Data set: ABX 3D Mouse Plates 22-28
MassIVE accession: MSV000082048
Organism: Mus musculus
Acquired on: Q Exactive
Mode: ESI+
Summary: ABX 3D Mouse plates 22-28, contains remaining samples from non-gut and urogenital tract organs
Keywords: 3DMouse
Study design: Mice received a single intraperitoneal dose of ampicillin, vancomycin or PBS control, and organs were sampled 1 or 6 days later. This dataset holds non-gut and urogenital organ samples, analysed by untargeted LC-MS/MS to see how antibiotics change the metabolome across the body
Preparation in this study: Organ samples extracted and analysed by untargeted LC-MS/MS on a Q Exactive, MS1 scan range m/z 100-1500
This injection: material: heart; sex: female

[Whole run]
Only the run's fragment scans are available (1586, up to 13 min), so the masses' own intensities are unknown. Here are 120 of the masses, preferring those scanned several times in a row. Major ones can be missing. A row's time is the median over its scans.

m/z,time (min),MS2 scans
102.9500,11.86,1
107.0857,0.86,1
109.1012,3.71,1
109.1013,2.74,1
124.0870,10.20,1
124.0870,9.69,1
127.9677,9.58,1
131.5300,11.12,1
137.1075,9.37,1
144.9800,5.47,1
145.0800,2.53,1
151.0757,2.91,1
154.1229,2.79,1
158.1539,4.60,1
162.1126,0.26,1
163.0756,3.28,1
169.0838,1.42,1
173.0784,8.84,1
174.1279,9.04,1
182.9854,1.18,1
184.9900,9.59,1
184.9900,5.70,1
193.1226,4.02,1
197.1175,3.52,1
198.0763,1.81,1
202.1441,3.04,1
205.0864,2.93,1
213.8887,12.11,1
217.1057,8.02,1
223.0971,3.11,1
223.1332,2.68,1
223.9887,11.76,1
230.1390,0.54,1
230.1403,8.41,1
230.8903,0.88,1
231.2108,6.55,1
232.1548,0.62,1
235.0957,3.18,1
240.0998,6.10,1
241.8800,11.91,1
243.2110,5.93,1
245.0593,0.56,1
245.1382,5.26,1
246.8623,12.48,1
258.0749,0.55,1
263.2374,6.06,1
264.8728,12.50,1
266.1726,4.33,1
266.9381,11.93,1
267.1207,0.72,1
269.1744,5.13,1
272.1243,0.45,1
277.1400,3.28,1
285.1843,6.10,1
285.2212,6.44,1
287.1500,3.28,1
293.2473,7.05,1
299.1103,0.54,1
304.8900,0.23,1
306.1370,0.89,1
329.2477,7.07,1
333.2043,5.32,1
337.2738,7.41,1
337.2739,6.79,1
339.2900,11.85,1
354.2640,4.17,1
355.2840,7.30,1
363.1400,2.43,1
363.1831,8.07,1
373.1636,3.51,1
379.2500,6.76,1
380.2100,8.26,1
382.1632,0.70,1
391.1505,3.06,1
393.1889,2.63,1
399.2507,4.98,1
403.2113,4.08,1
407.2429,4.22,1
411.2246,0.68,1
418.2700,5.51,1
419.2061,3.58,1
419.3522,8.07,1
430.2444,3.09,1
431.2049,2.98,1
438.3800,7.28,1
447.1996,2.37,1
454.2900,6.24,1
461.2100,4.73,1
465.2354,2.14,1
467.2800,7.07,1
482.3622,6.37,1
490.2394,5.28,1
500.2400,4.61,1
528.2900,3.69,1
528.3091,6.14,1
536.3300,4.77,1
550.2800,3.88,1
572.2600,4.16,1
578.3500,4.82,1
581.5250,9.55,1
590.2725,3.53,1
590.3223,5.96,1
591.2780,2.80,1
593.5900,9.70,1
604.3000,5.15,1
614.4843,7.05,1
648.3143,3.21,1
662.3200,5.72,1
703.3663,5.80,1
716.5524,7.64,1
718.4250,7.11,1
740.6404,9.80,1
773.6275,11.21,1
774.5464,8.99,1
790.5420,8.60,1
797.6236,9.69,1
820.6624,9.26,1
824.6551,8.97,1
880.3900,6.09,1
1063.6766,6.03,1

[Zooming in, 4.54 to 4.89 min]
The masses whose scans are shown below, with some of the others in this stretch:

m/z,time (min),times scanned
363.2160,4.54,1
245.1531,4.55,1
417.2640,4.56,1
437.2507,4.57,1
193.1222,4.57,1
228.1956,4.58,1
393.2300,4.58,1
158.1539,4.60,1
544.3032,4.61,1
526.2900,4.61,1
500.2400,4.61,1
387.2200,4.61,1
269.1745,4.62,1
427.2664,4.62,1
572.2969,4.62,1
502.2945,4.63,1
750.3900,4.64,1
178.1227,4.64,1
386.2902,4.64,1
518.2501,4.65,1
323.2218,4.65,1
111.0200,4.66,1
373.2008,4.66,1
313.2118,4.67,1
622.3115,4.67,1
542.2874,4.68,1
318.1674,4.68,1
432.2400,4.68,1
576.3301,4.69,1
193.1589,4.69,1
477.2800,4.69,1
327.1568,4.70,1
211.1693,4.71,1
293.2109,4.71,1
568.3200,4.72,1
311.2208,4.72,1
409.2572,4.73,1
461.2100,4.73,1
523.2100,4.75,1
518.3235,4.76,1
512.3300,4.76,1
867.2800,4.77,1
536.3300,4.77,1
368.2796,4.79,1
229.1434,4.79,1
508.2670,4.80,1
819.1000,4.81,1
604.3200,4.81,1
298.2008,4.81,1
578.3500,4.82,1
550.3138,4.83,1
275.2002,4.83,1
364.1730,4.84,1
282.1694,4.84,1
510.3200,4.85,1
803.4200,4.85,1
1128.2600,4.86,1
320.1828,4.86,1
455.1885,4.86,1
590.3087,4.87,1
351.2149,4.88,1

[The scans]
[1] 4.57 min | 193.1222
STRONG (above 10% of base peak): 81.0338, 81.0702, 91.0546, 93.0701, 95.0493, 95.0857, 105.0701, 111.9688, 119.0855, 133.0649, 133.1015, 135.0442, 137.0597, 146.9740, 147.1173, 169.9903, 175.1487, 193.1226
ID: The ion is C12H17O2+. (p = 1.00).
Annotated peaks: m/z 81.0338 C5H5O+ loss of C7H12O | m/z 81.0702 C6H9+ loss of C6H8O2 | m/z 91.0546 C7H7+ loss of C5H10O2 | m/z 93.0701 C7H9+ loss of C5H8O2 | m/z 95.0493 C6H7O+ loss of C6H10O | m/z 95.0857 C7H11+ loss of C5H6O2 | m/z 105.0701 C8H9+ loss of C4H8O2 | m/z 119.0855 C9H11+ loss of C3H6O2 | m/z 133.0649 C9H9O+ loss of C3H8O | m/z 133.1015 C10H13+ loss of C2H4O2 | m/z 135.0442 C8H7O2+ loss of C4H10 | m/z 137.0597 C8H9O2+ loss of C4H8 | m/z 147.1173 C11H15+ loss of CH2O2 | m/z 193.1226 C12H17O2+ precursor

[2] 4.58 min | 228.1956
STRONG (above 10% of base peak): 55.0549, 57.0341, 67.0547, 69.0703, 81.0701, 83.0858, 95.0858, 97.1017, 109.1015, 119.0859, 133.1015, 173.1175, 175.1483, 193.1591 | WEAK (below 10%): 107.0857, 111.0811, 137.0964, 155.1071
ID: The ion is C13H26NO2+. (p = 1.00).
Annotated peaks: m/z 55.0549 C4H7+ loss of C9H19NO2 | m/z 57.0341 C3H5O+ loss of C10H21NO | m/z 67.0547 C5H7+ loss of C8H19NO2 | m/z 69.0703 C5H9+ loss of C8H17NO2 | m/z 81.0701 C6H9+ loss of C7H17NO2 | m/z 83.0858 C6H11+ loss of C7H15NO2 | m/z 95.0858 C7H11+ loss of C6H15NO2 | m/z 97.1017 C7H13+ loss of C6H13NO2 | m/z 107.0857 C8H11+ | m/z 109.1015 C8H13+ loss of C5H13NO2 | m/z 111.0811 C7H11O+ loss of C6H15NO | m/z 119.0859 C9H11+ | m/z 133.1015 C10H13+ | m/z 155.1071 C9H15O2+ loss of C4H11N | m/z 175.1483 C13H19+ loss of 2 H2O + NH3 | m/z 193.1591 C13H21O+ loss of H2O + NH3

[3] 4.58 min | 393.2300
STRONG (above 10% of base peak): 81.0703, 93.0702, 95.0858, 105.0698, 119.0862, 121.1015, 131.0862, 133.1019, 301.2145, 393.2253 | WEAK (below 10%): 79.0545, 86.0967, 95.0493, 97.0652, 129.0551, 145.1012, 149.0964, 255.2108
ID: Small ions: 149.0964 C10H13O+, 145.1012 C11H13+, 133.1019 C10H13+, 131.0862 C10H11+, 129.0551 C6H9O3+, 121.1015 C9H13+, 119.0862 C9H11+, 105.0698 C8H9+, 97.0652 C6H9O+, 95.0858 C7H11+, 95.0493 C6H7O+, 93.0702 C7H9+, 86.0967 C5H12N+, 81.0703 C6H9+, 79.0545 C6H7+.

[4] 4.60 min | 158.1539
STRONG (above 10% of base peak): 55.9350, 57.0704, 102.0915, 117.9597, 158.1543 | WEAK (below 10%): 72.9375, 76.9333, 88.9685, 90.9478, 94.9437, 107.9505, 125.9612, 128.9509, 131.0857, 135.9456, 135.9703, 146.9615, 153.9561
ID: C9H20NO+; most likely C9H19NO as [M+H]+. No structure assigned.

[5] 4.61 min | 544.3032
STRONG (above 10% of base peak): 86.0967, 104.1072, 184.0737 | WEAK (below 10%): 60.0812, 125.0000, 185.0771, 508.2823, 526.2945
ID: Small ions: 104.1072 C5H14NO+, 86.0967 C5H12N+, 60.0812 C3H10N+.

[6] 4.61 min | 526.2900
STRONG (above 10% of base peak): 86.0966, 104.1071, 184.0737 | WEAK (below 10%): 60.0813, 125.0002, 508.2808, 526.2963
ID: Small ions: 104.1071 C5H14NO+, 86.0966 C5H12N+, 60.0813 C3H10N+.

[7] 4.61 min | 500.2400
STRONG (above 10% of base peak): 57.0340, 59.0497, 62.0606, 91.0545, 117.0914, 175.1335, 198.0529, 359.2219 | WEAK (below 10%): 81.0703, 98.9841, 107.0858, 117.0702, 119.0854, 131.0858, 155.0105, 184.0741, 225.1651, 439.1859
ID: Precursor loses C2H8NO4P to 359.2219. Small ions: 131.0858 C10H11+, 117.0914 C6H13O2+, 117.0702 C9H9+, 91.0545 C7H7+, 81.0703 C6H9+, 62.0606 C2H8NO+, 59.0497 C3H7O+, 57.0340 C3H5O+. Ranked ion formulas (unconfirmed): C24H39NO8P+, score 0.23.

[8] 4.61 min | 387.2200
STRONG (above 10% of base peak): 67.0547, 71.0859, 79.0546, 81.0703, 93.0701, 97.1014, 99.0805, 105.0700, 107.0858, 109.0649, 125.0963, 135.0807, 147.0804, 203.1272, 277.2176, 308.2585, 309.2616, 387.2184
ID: Small ions: 135.0807 C9H11O+, 125.0963 C8H13O+, 109.0649 C7H9O+, 107.0858 C8H11+, 105.0700 C8H9+, 99.0805 C6H11O+, 97.1014 C7H13+, 93.0701 C7H9+, 81.0703 C6H9+, 79.0546 C6H7+, 71.0859 C5H11+, 67.0547 C5H7+.

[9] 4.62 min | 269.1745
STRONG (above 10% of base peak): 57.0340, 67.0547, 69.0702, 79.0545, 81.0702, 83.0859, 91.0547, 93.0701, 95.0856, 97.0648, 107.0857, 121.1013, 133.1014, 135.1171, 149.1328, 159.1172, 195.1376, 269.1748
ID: The ion is C15H25O4+. (p = 1.00).
Annotated peaks: m/z 57.0340 C3H5O+ | m/z 67.0547 C5H7+ | m/z 69.0702 C5H9+ | m/z 79.0545 C6H7+ loss of C9H18O4 | m/z 81.0702 C6H9+ loss of C9H16O4 | m/z 83.0859 C6H11+ loss of C9H14O4 | m/z 91.0547 C7H7+ loss of C8H18O4 | m/z 93.0701 C7H9+ loss of C8H16O4 | m/z 95.0856 C7H11+ loss of C8H14O4 | m/z 97.0648 C6H9O+ loss of C9H16O3 | m/z 107.0857 C8H11+ loss of C7H14O4 | m/z 121.1013 C9H13+ loss of C6H12O4 | m/z 133.1014 C10H13+ loss of C5H12O4 | m/z 135.1171 C10H15+ loss of C5H10O4 | m/z 149.1328 C11H17+ loss of C4H8O4 | m/z 159.1172 C12H15+ | m/z 195.1376 C12H19O2+ loss of C3H6O2 | m/z 269.1748 C15H25O4+ precursor

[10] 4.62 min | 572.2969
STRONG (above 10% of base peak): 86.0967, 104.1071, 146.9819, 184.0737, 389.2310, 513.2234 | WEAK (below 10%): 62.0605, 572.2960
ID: Tentative composition C26H48NNaO9P+. (p = 0.56).
Annotated peaks: m/z 86.0967 C5H12N+ | m/z 104.1071 C5H14NO+ | m/z 146.9819 C2H5NaO4P+ | m/z 513.2234 C23H39NaO9P+ loss of C3H9N | m/z 572.2960 C26H48NNaO9P+ precursor

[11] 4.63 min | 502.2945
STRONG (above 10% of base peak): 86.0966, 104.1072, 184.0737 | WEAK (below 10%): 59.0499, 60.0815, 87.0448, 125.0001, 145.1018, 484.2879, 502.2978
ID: LPC 17:4, C25H44NO7P, [M+H]+; lysophosphatidylcholine by its class-specific fragments.
Annotated peaks: m/z 59.0499 C3H7O+ | m/z 86.0966 C5H12N+ | m/z 104.1072 C5H14NO+ | m/z 125.0001 C2H6O4P+ | m/z 184.0737 C5H15NO4P+ | m/z 502.2978 C25H45NO7P+ precursor

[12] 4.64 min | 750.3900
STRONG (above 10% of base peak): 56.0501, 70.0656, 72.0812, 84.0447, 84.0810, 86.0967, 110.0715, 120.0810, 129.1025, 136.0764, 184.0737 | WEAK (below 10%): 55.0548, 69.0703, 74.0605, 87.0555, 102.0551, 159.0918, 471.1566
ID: Small ions: 159.0918 C10H11N2+, 136.0764 C8H10NO+, 129.1025 C6H13N2O+, 120.0810 C8H10N+, 110.0715 C5H8N3+, 102.0551 C4H8NO2+, 87.0555 C3H7N2O+, 86.0967 C5H12N+, 84.0810 C5H10N+, 84.0447 C4H6NO+, 74.0605 C3H8NO+, 72.0812 C4H10N+, 70.0656 C4H8N+, 56.0501 C3H6N+, 55.0548 C4H7+. Ranked ion formulas (unconfirmed): C48H52N3O5+, score 0.09.

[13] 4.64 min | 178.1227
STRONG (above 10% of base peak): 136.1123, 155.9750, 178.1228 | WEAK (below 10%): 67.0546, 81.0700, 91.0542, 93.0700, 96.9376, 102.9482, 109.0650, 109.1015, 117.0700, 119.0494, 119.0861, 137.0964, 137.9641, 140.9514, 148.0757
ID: Tentative composition C11H16NO+. (p = 0.69).
Annotated peaks: m/z 67.0546 C5H7+ loss of C6H9NO | m/z 81.0700 C6H9+ loss of C5H7NO | m/z 91.0542 C7H7+ loss of C4H9NO | m/z 93.0700 C7H9+ loss of C4H7NO | m/z 109.0650 C7H9O+ loss of C4H7N | m/z 109.1015 C8H13+ loss of C3H3NO | m/z 117.0700 C9H9+ loss of C2H7NO | m/z 119.0494 C8H7O+ loss of C3H9N | m/z 119.0861 C9H11+ loss of C2H5NO | m/z 136.1123 C9H14N+ loss of C2H2O | m/z 137.0964 C9H13O+ loss of C2H3N | m/z 148.0757 C9H10NO+ loss of C2H6 | m/z 178.1228 C11H16NO+ precursor

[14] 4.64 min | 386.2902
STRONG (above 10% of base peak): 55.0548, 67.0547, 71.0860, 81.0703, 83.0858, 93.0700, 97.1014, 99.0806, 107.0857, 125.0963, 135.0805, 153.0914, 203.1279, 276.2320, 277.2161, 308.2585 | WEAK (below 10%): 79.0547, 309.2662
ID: Ranked ion formulas (unconfirmed): C21H40NO5+, score 0.89. Assuming C21H40NO5+: assigned product ions: 308.2585 C19H34NO2+, 277.2161 C18H29O2+, 276.2320 C18H30NO+, 203.1279 C10H19O4+, 153.0914 C9H13O2+, 135.0805 C9H11O+, 125.0963 C8H13O+, 107.0857 C8H11+, 99.0806 C6H11O+, 97.1014 C7H13+, 93.0700 C7H9+, 83.0858 C6H11+, 81.0703 C6H9+, 79.0547 C6H7+, 71.0860 C5H11+, 67.0547 C5H7+, 55.0548 C4H7+.

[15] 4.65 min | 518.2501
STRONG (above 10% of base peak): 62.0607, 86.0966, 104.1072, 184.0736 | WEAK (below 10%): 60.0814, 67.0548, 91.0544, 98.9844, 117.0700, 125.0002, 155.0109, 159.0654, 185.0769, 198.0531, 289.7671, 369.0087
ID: Tentative composition C24H41NO9P+. (p = 0.69). Likely class: Glycerophospholipids.
Annotated peaks: m/z 60.0814 C3H10N+ | m/z 62.0607 C2H8NO+ | m/z 86.0966 C5H12N+ | m/z 91.0544 C7H7+ | m/z 98.9844 H4O4P+ | m/z 104.1072 C5H14NO+ | m/z 155.0109 C3H8O5P+ | m/z 159.0654 C7H11O4+ | m/z 184.0736 C5H15NO4P+ | m/z 198.0531 C5H13NO5P+

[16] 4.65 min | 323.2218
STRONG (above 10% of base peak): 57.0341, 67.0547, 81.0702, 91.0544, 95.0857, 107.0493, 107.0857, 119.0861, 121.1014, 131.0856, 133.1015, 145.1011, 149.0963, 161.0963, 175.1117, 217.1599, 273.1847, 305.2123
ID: The ion is C19H31O4+. (p = 0.95).
Annotated peaks: m/z 57.0341 C3H5O+ | m/z 67.0547 C5H7+ | m/z 81.0702 C6H9+ | m/z 91.0544 C7H7+ | m/z 95.0857 C7H11+ | m/z 107.0493 C7H7O+ | m/z 107.0857 C8H11+ | m/z 119.0861 C9H11+ | m/z 121.1014 C9H13+ | m/z 131.0856 C10H11+ loss of C9H20O4 | m/z 133.1015 C10H13+ loss of C9H18O4 | m/z 145.1011 C11H13+ loss of C8H18O4 | m/z 149.0963 C10H13O+ loss of C9H18O3 | m/z 161.0963 C11H13O+ loss of C8H18O3 | m/z 175.1117 C12H15O+ loss of C7H16O3 | m/z 217.1599 C15H21O+ loss of C4H10O3 | m/z 273.1847 C18H25O2+ | m/z 305.2123 C19H29O3+ loss of H2O

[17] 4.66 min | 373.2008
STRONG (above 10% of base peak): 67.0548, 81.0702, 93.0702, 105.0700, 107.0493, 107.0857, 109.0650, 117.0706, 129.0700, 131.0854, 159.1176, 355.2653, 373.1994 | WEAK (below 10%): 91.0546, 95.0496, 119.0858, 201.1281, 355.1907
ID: The ion is C22H29O5+. (p = 0.99).
Annotated peaks: m/z 67.0548 C5H7+ | m/z 81.0702 C6H9+ | m/z 91.0546 C7H7+ | m/z 93.0702 C7H9+ | m/z 95.0496 C6H7O+ | m/z 105.0700 C8H9+ | m/z 107.0493 C7H7O+ | m/z 107.0857 C8H11+ | m/z 109.0650 C7H9O+ | m/z 117.0706 C9H9+ | m/z 119.0858 C9H11+ | m/z 129.0700 C10H9+ | m/z 131.0854 C10H11+ | m/z 159.1176 C12H15+ | m/z 201.1281 C14H17O+ loss of C8H12O4 | m/z 355.1907 C22H27O4+ loss of H2O | m/z 373.1994 C22H29O5+ precursor

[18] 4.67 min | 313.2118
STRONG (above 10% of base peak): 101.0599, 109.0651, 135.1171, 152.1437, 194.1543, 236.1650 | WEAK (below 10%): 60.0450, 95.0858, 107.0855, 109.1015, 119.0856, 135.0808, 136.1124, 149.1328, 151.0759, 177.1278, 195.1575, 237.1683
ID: Tentative composition C16H29N2O4+. Another ion of the same compound would help confirm this. (p = 0.74).
Annotated peaks: m/z 95.0858 C7H11+ | m/z 101.0599 C5H9O2+ | m/z 109.0651 C7H9O+ | m/z 135.1171 C10H15+ loss of C6H14N2O4 | m/z 149.1328 C11H17+ loss of C5H12N2O4 | m/z 151.0759 C9H11O2+ loss of C7H18N2O2 | m/z 152.1437 C10H18N+ loss of C6H11NO4 | m/z 194.1543 C12H20NO+ loss of C4H9NO3 | m/z 236.1650 C14H22NO2+ loss of C2H7NO2

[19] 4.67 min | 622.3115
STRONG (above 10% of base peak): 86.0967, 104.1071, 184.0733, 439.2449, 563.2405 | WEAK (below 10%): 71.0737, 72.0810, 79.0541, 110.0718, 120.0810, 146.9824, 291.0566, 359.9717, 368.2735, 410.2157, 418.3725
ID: Tentatively the lipid PC 22:5;O (C30H50NO9P, [M+Na]+). (p = 0.63).
Annotated peaks: m/z 86.0967 C5H12N+ | m/z 104.1071 C5H14NO+ | m/z 146.9824 C2H5NaO4P+ | m/z 563.2405 C27H41NaO9P+ loss of C3H9N

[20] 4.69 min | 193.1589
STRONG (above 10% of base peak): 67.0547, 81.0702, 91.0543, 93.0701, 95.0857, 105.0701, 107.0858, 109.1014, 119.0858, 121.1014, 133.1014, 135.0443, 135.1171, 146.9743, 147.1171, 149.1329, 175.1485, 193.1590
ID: The ion is C13H21O+. (p = 1.00).
Annotated peaks: m/z 67.0547 C5H7+ loss of C8H14O | m/z 81.0702 C6H9+ loss of C7H12O | m/z 91.0543 C7H7+ loss of C6H14O | m/z 93.0701 C7H9+ loss of C6H12O | m/z 95.0857 C7H11+ loss of C6H10O | m/z 105.0701 C8H9+ loss of C5H12O | m/z 107.0858 C8H11+ loss of C5H10O | m/z 109.1014 C8H13+ loss of C5H8O | m/z 119.0858 C9H11+ loss of C4H10O | m/z 121.1014 C9H13+ loss of C4H8O | m/z 133.1014 C10H13+ loss of C3H8O | m/z 135.1171 C10H15+ loss of C3H6O | m/z 147.1171 C11H15+ loss of C2H6O | m/z 149.1329 C11H17+ loss of C2H4O | m/z 175.1485 C13H19+ loss of H2O | m/z 193.1590 C13H21O+ precursor

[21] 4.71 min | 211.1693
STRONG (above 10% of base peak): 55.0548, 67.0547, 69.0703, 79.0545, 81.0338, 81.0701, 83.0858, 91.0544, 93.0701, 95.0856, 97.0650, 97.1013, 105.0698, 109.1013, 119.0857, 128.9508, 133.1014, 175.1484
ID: Likely the lipid FA 13:1;O (C13H24O3, [M+H-H2O]+). (p = 0.73).
Annotated peaks: m/z 55.0548 C4H7+ loss of C9H16O2 | m/z 67.0547 C5H7+ loss of C8H16O2 | m/z 69.0703 C5H9+ loss of C8H14O2 | m/z 79.0545 C6H7+ loss of C7H16O2 | m/z 81.0338 C5H5O+ loss of C8H18O | m/z 81.0701 C6H9+ loss of C7H14O2 | m/z 83.0858 C6H11+ loss of C7H12O2 | m/z 91.0544 C7H7+ | m/z 93.0701 C7H9+ loss of C6H14O2 | m/z 95.0856 C7H11+ loss of C6H12O2 | m/z 97.0650 C6H9O+ loss of C7H14O | m/z 97.1013 C7H13+ loss of C6H10O2 | m/z 105.0698 C8H9+ | m/z 109.1013 C8H13+ loss of C5H10O2 | m/z 133.1014 C10H13+ | m/z 175.1484 C13H19+ loss of 2 H2O

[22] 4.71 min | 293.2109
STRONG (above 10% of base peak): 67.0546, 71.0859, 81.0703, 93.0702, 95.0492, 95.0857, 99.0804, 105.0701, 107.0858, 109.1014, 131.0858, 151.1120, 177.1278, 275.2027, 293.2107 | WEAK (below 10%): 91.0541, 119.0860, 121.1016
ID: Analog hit: FA 18:3;O | [M+H]+ | delta -2.0157 | -H2. 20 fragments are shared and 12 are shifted. Likely C18H28O3, observed as [M+H]+. The formula is firmer than the structure.
Annotated peaks: m/z 67.0546 C5H7+ | m/z 71.0859 C5H11+ | m/z 81.0703 C6H9+ | m/z 91.0541 C7H7+ | m/z 93.0702 C7H9+ | m/z 95.0492 C6H7O+ loss of C12H22O2 | m/z 95.0857 C7H11+ loss of C11H18O3 | m/z 99.0804 C6H11O+ loss of C12H18O2 | m/z 105.0701 C8H9+ loss of C10H20O3 | m/z 107.0858 C8H11+ loss of C10H18O3 | m/z 109.1014 C8H13+ loss of C10H16O3 | m/z 119.0860 C9H11+ loss of C9H18O3 | m/z 121.1016 C9H13+ loss of C9H16O3 | m/z 131.0858 C10H11+ loss of C8H18O3 | m/z 151.1120 C10H15O+ loss of C8H14O2 | m/z 177.1278 C12H17O+ loss of C6H12O2 | m/z 293.2107 C18H29O3+ precursor

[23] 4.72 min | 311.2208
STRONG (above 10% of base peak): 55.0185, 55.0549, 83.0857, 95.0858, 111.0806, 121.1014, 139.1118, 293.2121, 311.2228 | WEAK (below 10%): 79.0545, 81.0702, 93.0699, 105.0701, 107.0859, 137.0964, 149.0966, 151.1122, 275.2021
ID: The ion is C18H31O4+. (p = 0.99).
Annotated peaks: m/z 55.0185 C3H3O+ | m/z 55.0549 C4H7+ | m/z 79.0545 C6H7+ | m/z 81.0702 C6H9+ | m/z 83.0857 C6H11+ | m/z 93.0699 C7H9+ | m/z 95.0858 C7H11+ | m/z 105.0701 C8H9+ | m/z 107.0859 C8H11+ | m/z 111.0806 C7H11O+ | m/z 121.1014 C9H13+ loss of C9H18O4 | m/z 137.0964 C9H13O+ loss of C9H18O3 | m/z 139.1118 C9H15O+ loss of C9H16O3 | m/z 149.0966 C10H13O+ loss of C8H18O3 | m/z 151.1122 C10H15O+ loss of C8H16O3 | m/z 275.2021 C18H27O2+ loss of 2 H2O | m/z 293.2121 C18H29O3+ loss of H2O | m/z 311.2228 C18H31O4+ precursor

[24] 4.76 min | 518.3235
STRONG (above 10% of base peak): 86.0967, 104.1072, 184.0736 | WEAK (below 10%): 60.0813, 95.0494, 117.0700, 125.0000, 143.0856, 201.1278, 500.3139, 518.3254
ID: Fragments are those of a lysophosphatidylcholine. Mass fits LPC 18:3, C26H48NO7P, as [M+H]+. Double-bond position and branching are not determined.
Annotated peaks: m/z 60.0813 C3H10N+ | m/z 86.0967 C5H12N+ | m/z 104.1072 C5H14NO+ | m/z 125.0000 C2H6O4P+ | m/z 184.0736 C5H15NO4P+ | m/z 500.3139 C26H47NO6P+ loss of H2O | m/z 518.3254 C26H49NO7P+ precursor

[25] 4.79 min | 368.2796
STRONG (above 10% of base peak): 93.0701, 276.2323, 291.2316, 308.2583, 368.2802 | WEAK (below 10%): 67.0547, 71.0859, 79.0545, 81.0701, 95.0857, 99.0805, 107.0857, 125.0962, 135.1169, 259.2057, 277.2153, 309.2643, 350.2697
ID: The ion is C21H38NO4+. (p = 1.00).
Annotated peaks: m/z 67.0547 C5H7+ | m/z 71.0859 C5H11+ | m/z 79.0545 C6H7+ | m/z 81.0701 C6H9+ | m/z 93.0701 C7H9+ | m/z 95.0857 C7H11+ | m/z 99.0805 C6H11O+ | m/z 107.0857 C8H11+ | m/z 125.0962 C8H13O+ | m/z 135.1169 C10H15+ | m/z 259.2057 C18H27O+ | m/z 276.2323 C18H30NO+ loss of C3H8O3 | m/z 291.2316 C19H31O2+ loss of C2H7NO2 | m/z 308.2583 C19H34NO2+ loss of C2H4O2 | m/z 350.2697 C21H36NO3+ loss of H2O | m/z 368.2802 C21H38NO4+ precursor

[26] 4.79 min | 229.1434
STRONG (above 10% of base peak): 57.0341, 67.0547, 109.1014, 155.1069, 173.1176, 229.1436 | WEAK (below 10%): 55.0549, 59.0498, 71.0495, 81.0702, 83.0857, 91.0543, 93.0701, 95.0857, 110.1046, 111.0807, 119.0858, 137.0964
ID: C12H21O4+; most likely C12H20O4 as [M+H]+. No structure assigned. (p = 0.96).
Annotated peaks: m/z 57.0341 C3H5O+ loss of C9H16O3 | m/z 67.0547 C5H7+ loss of C7H14O4 | m/z 81.0702 C6H9+ loss of C6H12O4 | m/z 83.0857 C6H11+ loss of C6H10O4 | m/z 95.0857 C7H11+ loss of C5H10O4 | m/z 109.1014 C8H13+ loss of C4H8O4 | m/z 119.0858 C9H11+ | m/z 137.0964 C9H13O+ loss of C3H8O3 | m/z 155.1069 C9H15O2+ loss of C3H6O2 | m/z 173.1176 C9H17O3+ loss of C3H4O | m/z 229.1436 C12H21O4+ precursor

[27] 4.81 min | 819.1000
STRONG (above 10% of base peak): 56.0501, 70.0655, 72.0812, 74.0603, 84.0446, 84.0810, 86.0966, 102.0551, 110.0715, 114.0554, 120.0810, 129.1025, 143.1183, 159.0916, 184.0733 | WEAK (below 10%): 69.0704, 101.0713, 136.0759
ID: Small ions: 159.0916 C10H11N2+, 143.1183 C7H15N2O+, 136.0759 C8H10NO+, 129.1025 C6H13N2O+, 120.0810 C8H10N+, 114.0554 C5H8NO2+, 110.0715 C5H8N3+, 102.0551 C4H8NO2+, 101.0713 C4H9N2O+, 86.0966 C5H12N+, 84.0810 C5H10N+, 84.0446 C4H6NO+, 74.0603 C3H8NO+, 72.0812 C4H10N+, 70.0655 C4H8N+, 69.0704 C5H9+, 56.0501 C3H6N+.

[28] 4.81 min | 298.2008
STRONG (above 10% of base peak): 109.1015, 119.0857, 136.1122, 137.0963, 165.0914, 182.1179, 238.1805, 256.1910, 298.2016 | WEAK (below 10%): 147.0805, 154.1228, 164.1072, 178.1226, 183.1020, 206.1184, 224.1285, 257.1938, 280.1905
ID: Tentative composition C16H28NO4+. (p = 0.81).
Annotated peaks: m/z 109.1015 C8H13+ loss of C8H15NO4 | m/z 119.0857 C9H11+ loss of C7H17NO4 | m/z 136.1122 C9H14N+ loss of C7H14O4 | m/z 137.0963 C9H13O+ loss of C7H15NO3 | m/z 147.0805 C10H11O+ | m/z 154.1228 C9H16NO+ loss of C7H12O3 | m/z 164.1072 C10H14NO+ loss of C6H14O3 | m/z 165.0914 C10H13O2+ loss of C6H15NO2 | m/z 178.1226 C11H16NO+ loss of C5H12O3 | m/z 182.1179 C10H16NO2+ loss of C6H12O2 | m/z 183.1020 C10H15O3+ loss of C6H13NO | m/z 224.1285 C12H18NO3+ loss of C4H10O | m/z 238.1805 C14H24NO2+ loss of C2H4O2 | m/z 256.1910 C14H26NO3+ loss of C2H2O | m/z 280.1905 C16H26NO3+ loss of H2O | m/z 298.2016 C16H28NO4+ precursor

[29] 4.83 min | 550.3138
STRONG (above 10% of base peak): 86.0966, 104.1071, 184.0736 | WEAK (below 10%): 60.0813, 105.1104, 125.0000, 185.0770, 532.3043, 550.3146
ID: The ion is C26H49NO9P+. (p = 0.93). Likely class: Glycerophospholipids.
Annotated peaks: m/z 60.0813 C3H10N+ | m/z 86.0966 C5H12N+ | m/z 104.1071 C5H14NO+ | m/z 125.0000 C2H6O4P+ | m/z 184.0736 C5H15NO4P+ | m/z 550.3146 C26H49NO9P+ precursor

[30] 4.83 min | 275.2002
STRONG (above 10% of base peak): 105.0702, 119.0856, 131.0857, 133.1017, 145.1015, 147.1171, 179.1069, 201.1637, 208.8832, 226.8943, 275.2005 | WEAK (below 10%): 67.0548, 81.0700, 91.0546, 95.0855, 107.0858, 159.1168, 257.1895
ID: The ion is C18H27O2+. (p = 1.00). Likely class: Fatty Acyls.
Annotated peaks: m/z 67.0548 C5H7+ | m/z 81.0700 C6H9+ loss of C12H18O2 | m/z 91.0546 C7H7+ loss of C11H20O2 | m/z 95.0855 C7H11+ loss of C11H16O2 | m/z 105.0702 C8H9+ loss of C10H18O2 | m/z 107.0858 C8H11+ loss of C10H16O2 | m/z 119.0856 C9H11+ loss of C9H16O2 | m/z 131.0857 C10H11+ loss of C8H16O2 | m/z 133.1017 C10H13+ loss of C8H14O2 | m/z 145.1015 C11H13+ loss of C7H14O2 | m/z 147.1171 C11H15+ loss of C7H12O2 | m/z 159.1168 C12H15+ loss of C6H12O2 | m/z 179.1069 C11H15O2+ loss of C7H12 | m/z 201.1637 C15H21+ loss of C3H6O2 | m/z 257.1895 C18H25O+ loss of H2O | m/z 275.2005 C18H27O2+ precursor

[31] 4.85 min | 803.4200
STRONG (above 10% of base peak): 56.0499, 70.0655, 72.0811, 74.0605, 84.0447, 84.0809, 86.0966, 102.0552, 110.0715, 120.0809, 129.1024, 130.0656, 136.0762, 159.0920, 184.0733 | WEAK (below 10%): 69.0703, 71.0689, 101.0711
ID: Small ions: 159.0920 C10H11N2+, 136.0762 C8H10NO+, 130.0656 C9H8N+, 129.1024 C6H13N2O+, 120.0809 C8H10N+, 110.0715 C5H8N3+, 102.0552 C4H8NO2+, 101.0711 C4H9N2O+, 86.0966 C5H12N+, 84.0809 C5H10N+, 84.0447 C4H6NO+, 74.0605 C3H8NO+, 72.0811 C4H10N+, 70.0655 C4H8N+, 69.0703 C5H9+, 56.0499 C3H6N+.

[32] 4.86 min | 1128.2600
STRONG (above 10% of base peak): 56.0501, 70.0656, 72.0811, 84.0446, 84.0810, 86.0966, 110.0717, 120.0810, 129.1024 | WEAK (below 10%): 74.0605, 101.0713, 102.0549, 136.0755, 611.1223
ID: Small ions: 129.1024 C6H13N2O+, 120.0810 C8H10N+, 110.0717 C5H8N3+, 102.0549 C4H8NO2+, 101.0713 C4H9N2O+, 86.0966 C5H12N+, 84.0810 C5H10N+, 84.0446 C4H6NO+, 74.0605 C3H8NO+, 72.0811 C4H10N+, 70.0656 C4H8N+, 56.0501 C3H6N+.

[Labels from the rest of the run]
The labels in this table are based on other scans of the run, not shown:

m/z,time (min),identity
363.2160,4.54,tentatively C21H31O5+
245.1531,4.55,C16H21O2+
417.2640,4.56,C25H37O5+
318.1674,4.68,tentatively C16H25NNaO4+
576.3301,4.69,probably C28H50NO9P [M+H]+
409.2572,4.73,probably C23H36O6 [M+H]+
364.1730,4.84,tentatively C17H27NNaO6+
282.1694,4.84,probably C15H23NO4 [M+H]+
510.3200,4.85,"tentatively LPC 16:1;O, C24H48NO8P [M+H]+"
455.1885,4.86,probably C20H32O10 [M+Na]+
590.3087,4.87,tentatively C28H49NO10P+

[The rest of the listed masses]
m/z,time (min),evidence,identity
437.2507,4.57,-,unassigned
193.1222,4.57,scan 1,C12H17O2+
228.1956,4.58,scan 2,C13H26NO2+
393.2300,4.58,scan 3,unassigned
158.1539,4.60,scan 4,probably C9H19NO [M+H]+
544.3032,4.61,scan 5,unassigned
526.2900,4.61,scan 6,unassigned
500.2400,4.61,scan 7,unassigned
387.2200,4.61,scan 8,unassigned
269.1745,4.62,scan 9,C15H25O4+
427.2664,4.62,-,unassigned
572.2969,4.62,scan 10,tentatively C26H48NNaO9P+
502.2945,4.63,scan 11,"LPC 17:4, C25H44NO7P [M+H]+"
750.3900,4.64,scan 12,unassigned
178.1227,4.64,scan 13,tentatively C11H16NO+
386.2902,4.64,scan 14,unassigned
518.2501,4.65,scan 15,tentatively C24H41NO9P+
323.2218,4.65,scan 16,C19H31O4+
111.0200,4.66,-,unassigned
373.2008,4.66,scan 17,C22H29O5+
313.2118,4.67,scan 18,tentatively C16H29N2O4+
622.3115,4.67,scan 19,"tentatively PC 22:5;O, C30H50NO9P [M+Na]+"
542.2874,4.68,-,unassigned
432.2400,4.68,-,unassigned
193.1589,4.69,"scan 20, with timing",probably [M+H-2H2O]+ of the molecule that gives 211.1693 (likely FA 13:1;O)
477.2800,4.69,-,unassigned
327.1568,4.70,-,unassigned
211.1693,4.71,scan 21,"likely FA 13:1;O, C13H24O3 [M+H-H2O]+"
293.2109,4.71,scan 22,probably C18H28O3 [M+H]+
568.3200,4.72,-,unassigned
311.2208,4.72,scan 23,C18H31O4+
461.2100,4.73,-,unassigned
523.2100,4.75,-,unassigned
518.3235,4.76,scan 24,"LPC 18:3, C26H48NO7P [M+H]+"
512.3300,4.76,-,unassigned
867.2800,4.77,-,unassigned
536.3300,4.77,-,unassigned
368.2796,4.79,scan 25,C21H38NO4+
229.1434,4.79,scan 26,probably C12H20O4 [M+H]+
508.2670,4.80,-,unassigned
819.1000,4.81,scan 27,unassigned
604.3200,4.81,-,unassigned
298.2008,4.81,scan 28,tentatively C16H28NO4+
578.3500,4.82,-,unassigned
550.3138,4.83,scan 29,C26H49NO9P+
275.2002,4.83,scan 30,C18H27O2+
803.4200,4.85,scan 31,unassigned
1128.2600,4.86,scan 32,unassigned
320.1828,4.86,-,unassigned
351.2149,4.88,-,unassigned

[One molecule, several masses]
- At 4.71 min, 2 masses probably come from one molecule, likely FA 13:1;O (C13H24O3): 211.1693 [M+H-H2O]+ and 193.1589 [M+H-2H2O]+.